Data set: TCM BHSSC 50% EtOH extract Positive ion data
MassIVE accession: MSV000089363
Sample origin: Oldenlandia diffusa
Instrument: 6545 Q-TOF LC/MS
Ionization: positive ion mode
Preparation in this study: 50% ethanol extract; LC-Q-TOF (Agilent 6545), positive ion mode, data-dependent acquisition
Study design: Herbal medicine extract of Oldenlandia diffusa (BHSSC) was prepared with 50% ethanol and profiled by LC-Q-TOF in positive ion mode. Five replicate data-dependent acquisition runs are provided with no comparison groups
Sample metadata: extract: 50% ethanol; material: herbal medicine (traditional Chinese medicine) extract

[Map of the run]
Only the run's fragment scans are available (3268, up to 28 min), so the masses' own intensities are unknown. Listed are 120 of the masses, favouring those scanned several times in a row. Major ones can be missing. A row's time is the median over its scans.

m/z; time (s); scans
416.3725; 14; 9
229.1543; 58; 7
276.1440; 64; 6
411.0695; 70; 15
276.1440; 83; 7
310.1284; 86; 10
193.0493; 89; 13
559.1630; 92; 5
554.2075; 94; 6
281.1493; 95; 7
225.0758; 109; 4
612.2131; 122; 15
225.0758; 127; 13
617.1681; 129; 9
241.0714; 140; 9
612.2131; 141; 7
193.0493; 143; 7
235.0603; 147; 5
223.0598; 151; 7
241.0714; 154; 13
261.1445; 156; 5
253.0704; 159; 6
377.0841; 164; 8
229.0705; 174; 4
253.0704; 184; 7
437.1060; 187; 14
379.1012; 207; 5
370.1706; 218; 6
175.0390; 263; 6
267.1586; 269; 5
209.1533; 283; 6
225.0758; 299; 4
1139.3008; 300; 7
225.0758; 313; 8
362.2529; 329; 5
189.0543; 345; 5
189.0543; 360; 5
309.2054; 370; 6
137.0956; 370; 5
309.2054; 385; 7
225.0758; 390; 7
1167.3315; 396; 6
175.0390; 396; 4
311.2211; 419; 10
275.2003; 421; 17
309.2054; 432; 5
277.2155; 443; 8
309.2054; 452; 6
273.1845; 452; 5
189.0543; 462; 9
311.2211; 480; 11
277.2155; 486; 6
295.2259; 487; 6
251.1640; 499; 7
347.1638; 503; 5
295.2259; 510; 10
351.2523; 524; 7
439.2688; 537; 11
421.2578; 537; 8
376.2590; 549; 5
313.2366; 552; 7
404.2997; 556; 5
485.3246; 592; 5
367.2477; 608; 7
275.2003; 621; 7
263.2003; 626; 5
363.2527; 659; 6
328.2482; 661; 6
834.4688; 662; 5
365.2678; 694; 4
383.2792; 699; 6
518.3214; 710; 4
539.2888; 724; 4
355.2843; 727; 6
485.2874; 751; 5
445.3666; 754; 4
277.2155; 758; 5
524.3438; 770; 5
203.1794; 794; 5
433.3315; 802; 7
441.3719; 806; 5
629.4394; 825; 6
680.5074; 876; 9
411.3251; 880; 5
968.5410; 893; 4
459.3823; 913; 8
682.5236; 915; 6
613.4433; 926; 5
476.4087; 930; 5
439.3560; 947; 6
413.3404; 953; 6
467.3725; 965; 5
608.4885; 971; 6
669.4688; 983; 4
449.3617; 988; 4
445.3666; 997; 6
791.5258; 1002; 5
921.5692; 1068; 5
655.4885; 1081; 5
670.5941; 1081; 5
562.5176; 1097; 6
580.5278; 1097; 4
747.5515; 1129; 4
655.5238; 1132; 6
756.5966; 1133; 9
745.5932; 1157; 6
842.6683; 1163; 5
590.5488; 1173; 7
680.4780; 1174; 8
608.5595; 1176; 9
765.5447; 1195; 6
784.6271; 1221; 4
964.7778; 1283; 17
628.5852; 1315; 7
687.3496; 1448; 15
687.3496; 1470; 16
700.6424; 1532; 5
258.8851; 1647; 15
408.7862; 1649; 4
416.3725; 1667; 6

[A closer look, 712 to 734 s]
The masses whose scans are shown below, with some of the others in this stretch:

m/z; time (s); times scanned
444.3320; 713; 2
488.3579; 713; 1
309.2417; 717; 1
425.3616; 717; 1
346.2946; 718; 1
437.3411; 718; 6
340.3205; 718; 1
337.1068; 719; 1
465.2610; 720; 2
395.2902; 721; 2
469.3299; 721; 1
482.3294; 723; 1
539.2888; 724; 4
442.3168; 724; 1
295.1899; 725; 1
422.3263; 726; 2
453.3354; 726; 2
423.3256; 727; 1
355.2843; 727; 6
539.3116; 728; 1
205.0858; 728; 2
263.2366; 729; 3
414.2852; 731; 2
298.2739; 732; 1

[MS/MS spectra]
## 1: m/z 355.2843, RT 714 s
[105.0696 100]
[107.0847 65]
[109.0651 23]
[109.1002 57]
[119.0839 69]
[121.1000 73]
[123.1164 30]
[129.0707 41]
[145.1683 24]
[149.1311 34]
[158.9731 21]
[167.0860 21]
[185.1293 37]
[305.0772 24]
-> Tentative composition C21H39O4+.
Annotated peaks: 149.1311: C11H17+ | 123.1164: C9H15+ | 109.1002: C8H13+ | 109.0651: C7H9O+ | 107.0847: C8H11+ | 105.0696: C8H9+

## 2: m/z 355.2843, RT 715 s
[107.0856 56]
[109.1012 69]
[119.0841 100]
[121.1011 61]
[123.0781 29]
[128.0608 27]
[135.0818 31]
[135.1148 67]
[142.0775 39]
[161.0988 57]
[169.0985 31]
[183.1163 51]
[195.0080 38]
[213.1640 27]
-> Tentative composition C21H39O4+. A better scan would help confirm this.

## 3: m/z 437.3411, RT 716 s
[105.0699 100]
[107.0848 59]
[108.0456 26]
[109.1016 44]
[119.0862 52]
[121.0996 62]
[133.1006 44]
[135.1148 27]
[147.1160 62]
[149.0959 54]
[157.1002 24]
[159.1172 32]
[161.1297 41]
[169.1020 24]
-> Composition C30H45O2+; not identified further.
Annotated peaks: 157.1002: C12H13+ | 149.0959: C10H13O+ | 147.1160: C11H15+ | 109.1016: C8H13+ | 107.0848: C8H11+ | 105.0699: C8H9+

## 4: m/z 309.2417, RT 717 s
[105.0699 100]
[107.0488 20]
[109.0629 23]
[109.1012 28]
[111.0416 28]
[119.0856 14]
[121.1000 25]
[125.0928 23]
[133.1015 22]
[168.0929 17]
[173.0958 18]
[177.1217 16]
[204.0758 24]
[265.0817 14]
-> Likely formula C19H32O3 ([M+H]+, ion C19H33O3+).
Annotated peaks: 119.0856: C9H11+ | 109.1012: C8H13+ | 107.0488: C7H7O+ | 105.0699: C8H9+

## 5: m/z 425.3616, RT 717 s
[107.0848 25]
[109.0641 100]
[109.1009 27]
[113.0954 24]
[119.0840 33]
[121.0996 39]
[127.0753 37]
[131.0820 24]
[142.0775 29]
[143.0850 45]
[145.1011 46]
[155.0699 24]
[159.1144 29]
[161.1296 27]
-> Tentative composition C26H49O4+.
Ranked candidates for C26H48O4 [M+H]+: 0.09 DINCH, CC(C)CCCCCCOC(=O)C1CCCCC1C(=O)OCCCCCCC(C)C | 0.04 CCCCC(C)(C)C(O)(CC)CC=C1CCC(O)C1CCCCCCC(=O)OCC | 0.04 CC(C)(CO)CCCCC1CCC(C=CC2CCC(CCCCC(C)(C)CO)O2)O1 | 0.03 CCCCCC(O)(CC=C1CCC(O)C1CCCCCCC(=O)OCC)CCCC | 0.03 CC(C)(CO)CCCC1CCCC(C=CC2CCCC(CCCC(C)(C)CO)O2)O1 | 0.77 something else
Annotated peaks: 155.0699: C8H11O3+ | 145.1011: C11H13+ | 143.0850: C11H11+ | 142.0775: C11H10+• | 127.0753: C7H11O2+ | 119.0840: C9H11+ | 113.0954: C7H13O+ | 109.1009: C8H13+ | 109.0641: C7H9O+ | 107.0848: C8H11+

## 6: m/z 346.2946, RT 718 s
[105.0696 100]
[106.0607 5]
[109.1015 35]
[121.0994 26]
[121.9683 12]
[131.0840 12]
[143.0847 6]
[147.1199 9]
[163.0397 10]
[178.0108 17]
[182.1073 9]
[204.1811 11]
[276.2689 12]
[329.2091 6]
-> By mass alone: 143.0847 C11H11+, 105.0696 C8H9+.

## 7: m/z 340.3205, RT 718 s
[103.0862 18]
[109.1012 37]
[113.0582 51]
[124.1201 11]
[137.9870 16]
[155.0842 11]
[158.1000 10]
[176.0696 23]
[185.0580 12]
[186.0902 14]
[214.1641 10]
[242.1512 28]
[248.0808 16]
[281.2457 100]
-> Tentative composition C21H42NO2+.
Annotated peaks: 281.2457: C18H33O2+ (C3H9N lost) | 113.0582: C6H9O2+ | 109.1012: C8H13+

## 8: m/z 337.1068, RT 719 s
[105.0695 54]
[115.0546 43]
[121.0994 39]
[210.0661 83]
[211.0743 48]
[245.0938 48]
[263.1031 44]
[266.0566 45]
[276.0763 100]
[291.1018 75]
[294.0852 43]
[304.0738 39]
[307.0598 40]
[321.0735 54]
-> Tentative composition C20H17O5+.

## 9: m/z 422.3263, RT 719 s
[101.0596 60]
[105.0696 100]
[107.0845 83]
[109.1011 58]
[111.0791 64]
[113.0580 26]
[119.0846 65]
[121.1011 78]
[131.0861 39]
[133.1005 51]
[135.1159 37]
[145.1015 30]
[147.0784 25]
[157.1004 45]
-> Tentative composition C25H44NO4+.
Annotated peaks: 157.1004: C12H13+ | 135.1159: C10H15+ | 119.0846: C9H11+ | 111.0791: C7H11O+ | 109.1011: C8H13+ | 107.0845: C8H11+ | 105.0696: C8H9+ | 101.0596: C5H9O2+

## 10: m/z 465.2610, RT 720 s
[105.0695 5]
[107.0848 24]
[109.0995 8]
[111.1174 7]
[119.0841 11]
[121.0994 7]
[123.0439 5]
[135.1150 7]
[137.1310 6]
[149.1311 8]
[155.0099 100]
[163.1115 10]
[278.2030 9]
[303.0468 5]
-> By mass alone: 163.1115 C11H15O+, 149.1311 C11H17+, 107.0848 C8H11+.

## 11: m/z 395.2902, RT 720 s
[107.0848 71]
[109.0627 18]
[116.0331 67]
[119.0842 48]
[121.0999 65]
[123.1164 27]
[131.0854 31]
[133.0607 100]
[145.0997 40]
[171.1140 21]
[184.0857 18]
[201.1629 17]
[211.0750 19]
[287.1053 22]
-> Formula candidates: C22H39N2O4+, score 0.16. By mass alone: 131.0854 C10H11+, 123.1164 C9H15+, 116.0331 C4H6NO3+, 107.0848 C8H11+.

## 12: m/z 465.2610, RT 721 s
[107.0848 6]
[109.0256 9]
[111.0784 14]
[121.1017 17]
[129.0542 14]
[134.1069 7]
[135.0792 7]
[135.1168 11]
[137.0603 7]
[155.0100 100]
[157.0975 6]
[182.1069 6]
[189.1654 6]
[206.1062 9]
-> By mass alone: 129.0542 C6H9O3+, 107.0848 C8H11+.

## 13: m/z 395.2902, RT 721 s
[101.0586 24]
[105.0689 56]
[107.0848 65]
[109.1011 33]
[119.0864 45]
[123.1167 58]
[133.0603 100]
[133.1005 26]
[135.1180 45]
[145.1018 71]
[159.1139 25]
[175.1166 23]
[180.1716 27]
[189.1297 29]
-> By mass alone: 123.1167 C9H15+, 109.1011 C8H13+, 107.0848 C8H11+, 105.0689 C8H9+.

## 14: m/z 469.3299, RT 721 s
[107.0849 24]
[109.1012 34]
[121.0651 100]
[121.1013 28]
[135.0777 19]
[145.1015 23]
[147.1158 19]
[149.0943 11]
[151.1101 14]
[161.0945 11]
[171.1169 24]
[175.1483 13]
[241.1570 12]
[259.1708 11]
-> Likely formula C30H44O4 ([M+H]+, ion C30H45O4+).
Ranked candidates for C30H44O4 [M+H]+: 0.13 CC1(C(=O)O)CCC2(C)CCC3(C)C(=C2C1)CC(=O)C1C2(C)CCC(=O)C(C)(C)C2CCC13C | 0.87 something else
Annotated peaks: 241.1570: C17H21O+ | 171.1169: C13H15+ | 161.0945: C11H13O+ | 151.1101: C10H15O+ | 147.1158: C11H15+ | 121.0651: C8H9O+ | 109.1012: C8H13+ | 107.0849: C8H11+

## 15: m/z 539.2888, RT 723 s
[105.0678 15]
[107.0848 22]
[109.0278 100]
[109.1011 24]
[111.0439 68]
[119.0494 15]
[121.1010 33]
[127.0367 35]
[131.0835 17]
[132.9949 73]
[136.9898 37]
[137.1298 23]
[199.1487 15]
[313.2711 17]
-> By mass alone: 111.0439 C6H7O2+, 109.1011 C8H13+, 109.0278 C6H5O2+, 107.0848 C8H11+.

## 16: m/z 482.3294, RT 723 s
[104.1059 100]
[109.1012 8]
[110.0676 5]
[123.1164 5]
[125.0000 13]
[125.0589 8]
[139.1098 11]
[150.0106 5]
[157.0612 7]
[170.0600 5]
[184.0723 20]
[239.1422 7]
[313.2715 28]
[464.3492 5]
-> By mass alone: 125.0589 C7H9O2+, 123.1164 C9H15+, 109.1012 C8H13+, 104.1059 C5H14NO+. Commonly read as 104.1059 (choline), though other structures fit.

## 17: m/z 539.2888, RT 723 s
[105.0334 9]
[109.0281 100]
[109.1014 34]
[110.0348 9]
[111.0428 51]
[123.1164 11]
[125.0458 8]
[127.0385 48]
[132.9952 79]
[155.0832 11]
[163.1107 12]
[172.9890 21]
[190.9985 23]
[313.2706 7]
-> Formula candidates: C26H43N4O6S+, score 0.13. By mass alone: 163.1107 C11H15O+, 127.0385 C6H7O3+, 123.1164 C9H15+, 109.0281 C6H5O2+.

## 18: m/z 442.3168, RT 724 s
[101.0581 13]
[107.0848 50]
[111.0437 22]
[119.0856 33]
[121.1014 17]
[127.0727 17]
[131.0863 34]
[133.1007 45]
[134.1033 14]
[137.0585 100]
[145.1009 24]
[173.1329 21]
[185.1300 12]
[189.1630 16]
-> By mass alone: 145.1009 C11H13+, 111.0437 C6H7O2+, 107.0848 C8H11+.

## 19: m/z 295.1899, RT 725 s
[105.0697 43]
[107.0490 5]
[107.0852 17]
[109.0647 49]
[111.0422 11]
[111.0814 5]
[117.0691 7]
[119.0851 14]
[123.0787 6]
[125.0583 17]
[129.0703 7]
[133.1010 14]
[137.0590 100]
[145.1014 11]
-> Likely formula C17H26O4 ([M+H]+, ion C17H27O4+).
Annotated peaks: 145.1014: C11H13+ | 137.0590: C8H9O2+ | 125.0583: C7H9O2+ | 119.0851: C9H11+ | 117.0691: C9H9+ | 109.0647: C7H9O+ | 107.0852: C8H11+ | 107.0490: C7H7O+ | 105.0697: C8H9+

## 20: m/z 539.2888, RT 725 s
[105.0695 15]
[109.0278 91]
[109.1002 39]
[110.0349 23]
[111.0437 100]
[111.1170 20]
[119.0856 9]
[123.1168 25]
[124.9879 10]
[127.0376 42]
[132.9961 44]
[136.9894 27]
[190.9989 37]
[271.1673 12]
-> By mass alone: 123.1168 C9H15+, 111.0437 C6H7O2+, 109.1002 C8H13+, 109.0278 C6H5O2+, 105.0695 C8H9+.

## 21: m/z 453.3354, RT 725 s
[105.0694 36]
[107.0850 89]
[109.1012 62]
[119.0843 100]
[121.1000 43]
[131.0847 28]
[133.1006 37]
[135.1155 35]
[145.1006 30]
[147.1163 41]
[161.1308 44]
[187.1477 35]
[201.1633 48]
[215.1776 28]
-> Composition C30H45O3+; not identified further.
Annotated peaks: 215.1776: C16H23+ | 201.1633: C15H21+ | 187.1477: C14H19+ | 161.1308: C12H17+ | 147.1163: C11H15+ | 145.1006: C11H13+ | 135.1155: C10H15+ | 131.0847: C10H11+ | 119.0843: C9H11+ | 109.1012: C8H13+ | 107.0850: C8H11+ | 105.0694: C8H9+

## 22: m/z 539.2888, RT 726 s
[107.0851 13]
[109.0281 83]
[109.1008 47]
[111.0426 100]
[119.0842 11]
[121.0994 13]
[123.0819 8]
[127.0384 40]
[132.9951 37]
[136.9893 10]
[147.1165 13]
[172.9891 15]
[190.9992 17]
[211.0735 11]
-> Formula candidates: C26H43N4O6S+, score 0.17. By mass alone: 147.1165 C11H15+, 127.0384 C6H7O3+, 109.1008 C8H13+, 109.0281 C6H5O2+, 107.0851 C8H11+.

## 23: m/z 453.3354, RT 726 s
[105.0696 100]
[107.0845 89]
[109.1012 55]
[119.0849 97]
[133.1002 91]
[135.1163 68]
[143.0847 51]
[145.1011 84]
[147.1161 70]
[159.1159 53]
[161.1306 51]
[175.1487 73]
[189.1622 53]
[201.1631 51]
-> Composition C30H45O3+; not identified further.
Annotated peaks: 201.1631: C15H21+ | 189.1622: C14H21+ | 159.1159: C12H15+ | 147.1161: C11H15+ | 145.1011: C11H13+ | 143.0847: C11H11+ | 135.1163: C10H15+ | 119.0849: C9H11+ | 109.1012: C8H13+ | 107.0845: C8H11+ | 105.0696: C8H9+

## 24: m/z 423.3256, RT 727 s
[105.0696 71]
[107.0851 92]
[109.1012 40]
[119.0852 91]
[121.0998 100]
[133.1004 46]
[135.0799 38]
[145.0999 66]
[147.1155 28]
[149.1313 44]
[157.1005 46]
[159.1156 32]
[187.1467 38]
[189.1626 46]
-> By mass alone: 159.1156 C12H15+, 157.1005 C12H13+, 149.1313 C11H17+, 147.1155 C11H15+, 145.0999 C11H13+, 135.0799 C9H11O+, 119.0852 C9H11+, 109.1012 C8H13+, 107.0851 C8H11+, 105.0696 C8H9+.

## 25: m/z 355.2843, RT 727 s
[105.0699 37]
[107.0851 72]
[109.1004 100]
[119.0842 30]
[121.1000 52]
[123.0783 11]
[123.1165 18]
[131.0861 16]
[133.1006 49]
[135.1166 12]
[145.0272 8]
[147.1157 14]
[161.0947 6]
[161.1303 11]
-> Best formula C21H38O4 as [M+H]+; not identified further.
Annotated peaks: 161.0947: C11H13O+ | 147.1157: C11H15+ | 135.1166: C10H15+ | 123.1165: C9H15+ | 119.0842: C9H11+ | 109.1004: C8H13+ | 107.0851: C8H11+ | 105.0699: C8H9+

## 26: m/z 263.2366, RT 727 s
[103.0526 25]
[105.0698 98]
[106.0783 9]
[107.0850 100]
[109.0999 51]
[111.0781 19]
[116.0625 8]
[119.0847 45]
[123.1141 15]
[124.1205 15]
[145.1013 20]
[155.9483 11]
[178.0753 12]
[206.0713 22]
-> Tentative composition C18H31O+.
Annotated peaks: 119.0847: C9H11+ | 109.0999: C8H13+ | 107.0850: C8H11+ | 105.0698: C8H9+

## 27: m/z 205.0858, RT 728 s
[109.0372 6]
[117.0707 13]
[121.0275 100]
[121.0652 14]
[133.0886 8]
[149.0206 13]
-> Tentative composition C12H13O3+. A better scan would help confirm this.
Annotated peaks: 121.0652: C8H9O+ (C4H4O2 lost) | 121.0275: C7H5O2+ (C5H8O lost)

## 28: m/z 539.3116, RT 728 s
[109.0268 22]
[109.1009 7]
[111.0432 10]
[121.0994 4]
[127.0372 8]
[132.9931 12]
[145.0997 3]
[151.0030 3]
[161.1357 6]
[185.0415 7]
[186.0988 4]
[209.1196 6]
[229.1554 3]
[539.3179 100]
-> By mass alone: 111.0432 C6H7O2+, 109.1009 C8H13+.

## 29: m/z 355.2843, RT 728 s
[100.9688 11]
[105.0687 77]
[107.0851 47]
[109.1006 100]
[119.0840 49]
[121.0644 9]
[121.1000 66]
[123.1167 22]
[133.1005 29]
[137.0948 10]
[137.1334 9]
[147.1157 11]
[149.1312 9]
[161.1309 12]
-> By mass alone: 149.1312 C11H17+, 147.1157 C11H15+, 123.1167 C9H15+, 121.0644 C8H9O+, 109.1006 C8H13+, 107.0851 C8H11+.

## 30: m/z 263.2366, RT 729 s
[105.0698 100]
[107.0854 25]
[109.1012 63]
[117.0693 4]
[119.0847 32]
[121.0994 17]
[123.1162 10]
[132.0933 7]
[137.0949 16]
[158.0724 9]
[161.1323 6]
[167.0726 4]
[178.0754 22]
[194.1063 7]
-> Tentative composition C18H31O+.
Annotated peaks: 161.1323: C12H17+ | 137.0949: C9H13O+ | 123.1162: C9H15+ | 119.0847: C9H11+ | 109.1012: C8H13+ | 107.0854: C8H11+ | 105.0698: C8H9+

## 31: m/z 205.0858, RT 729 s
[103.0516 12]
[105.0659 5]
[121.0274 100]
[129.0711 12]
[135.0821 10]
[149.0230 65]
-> Tentative composition C12H13O3+.
Annotated peaks: 149.0230: C8H5O3+ (C4H8 lost) | 121.0274: C7H5O2+ (C5H8O lost)

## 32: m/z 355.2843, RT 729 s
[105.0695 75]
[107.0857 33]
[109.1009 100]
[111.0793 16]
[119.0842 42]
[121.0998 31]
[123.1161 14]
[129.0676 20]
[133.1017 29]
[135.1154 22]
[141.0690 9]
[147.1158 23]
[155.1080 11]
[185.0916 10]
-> By mass alone: 147.1158 C11H15+, 141.0690 C11H9+, 123.1161 C9H15+, 109.1009 C8H13+, 105.0695 C8H9+.

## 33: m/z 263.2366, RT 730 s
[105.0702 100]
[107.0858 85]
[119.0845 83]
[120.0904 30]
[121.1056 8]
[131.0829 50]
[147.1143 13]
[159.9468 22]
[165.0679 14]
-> Tentative composition C18H31O+. A better scan would help confirm this.
Annotated peaks: 119.0845: C9H11+ | 107.0858: C8H11+ | 105.0702: C8H9+

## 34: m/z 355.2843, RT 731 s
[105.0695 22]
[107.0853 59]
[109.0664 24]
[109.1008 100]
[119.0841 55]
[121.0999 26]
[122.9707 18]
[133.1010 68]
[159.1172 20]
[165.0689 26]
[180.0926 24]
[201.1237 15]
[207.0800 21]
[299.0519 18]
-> Tentative composition C21H39O4+.
Annotated peaks: 119.0841: C9H11+ | 109.1008: C8H13+ | 107.0853: C8H11+ | 105.0695: C8H9+

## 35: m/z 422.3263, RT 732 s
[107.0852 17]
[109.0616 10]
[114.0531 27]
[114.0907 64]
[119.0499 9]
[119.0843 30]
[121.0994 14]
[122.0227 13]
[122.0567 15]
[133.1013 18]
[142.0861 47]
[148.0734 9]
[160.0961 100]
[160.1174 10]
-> Tentative composition C25H44NO4+.
Annotated peaks: 160.0961: C7H14NO3+ | 142.0861: C7H12NO2+ | 122.0227: C6H4NO2+ | 119.0843: C9H11+ | 114.0907: C6H12NO+ | 107.0852: C8H11+

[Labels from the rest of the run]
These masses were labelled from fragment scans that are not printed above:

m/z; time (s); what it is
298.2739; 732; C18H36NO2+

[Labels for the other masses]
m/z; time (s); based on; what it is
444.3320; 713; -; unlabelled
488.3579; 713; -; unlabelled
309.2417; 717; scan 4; probably C19H32O3 [M+H]+
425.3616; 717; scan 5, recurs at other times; tentatively C26H49O4+ (perhaps background, or a peak's tail)
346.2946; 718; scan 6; unlabelled
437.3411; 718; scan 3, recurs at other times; C30H45O2+ (perhaps background, or a peak's tail)
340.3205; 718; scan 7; tentatively C21H42NO2+
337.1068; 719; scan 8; tentatively C20H17O5+
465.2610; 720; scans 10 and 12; unlabelled
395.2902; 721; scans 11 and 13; unlabelled
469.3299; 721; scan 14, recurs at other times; probably C30H44O4 [M+H]+ (perhaps background, or a peak's tail)
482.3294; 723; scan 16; unlabelled
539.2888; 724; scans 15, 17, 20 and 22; unlabelled
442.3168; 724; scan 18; unlabelled
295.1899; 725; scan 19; probably C17H26O4 [M+H]+
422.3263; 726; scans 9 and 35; tentatively C25H44NO4+
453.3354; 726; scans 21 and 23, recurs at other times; C30H45O3+ (perhaps background, or a peak's tail)
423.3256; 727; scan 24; unlabelled
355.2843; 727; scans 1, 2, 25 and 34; probably C21H38O4 [M+H]+
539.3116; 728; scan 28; unlabelled
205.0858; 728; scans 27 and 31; tentatively C12H13O3+
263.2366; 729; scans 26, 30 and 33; tentatively C18H31O+
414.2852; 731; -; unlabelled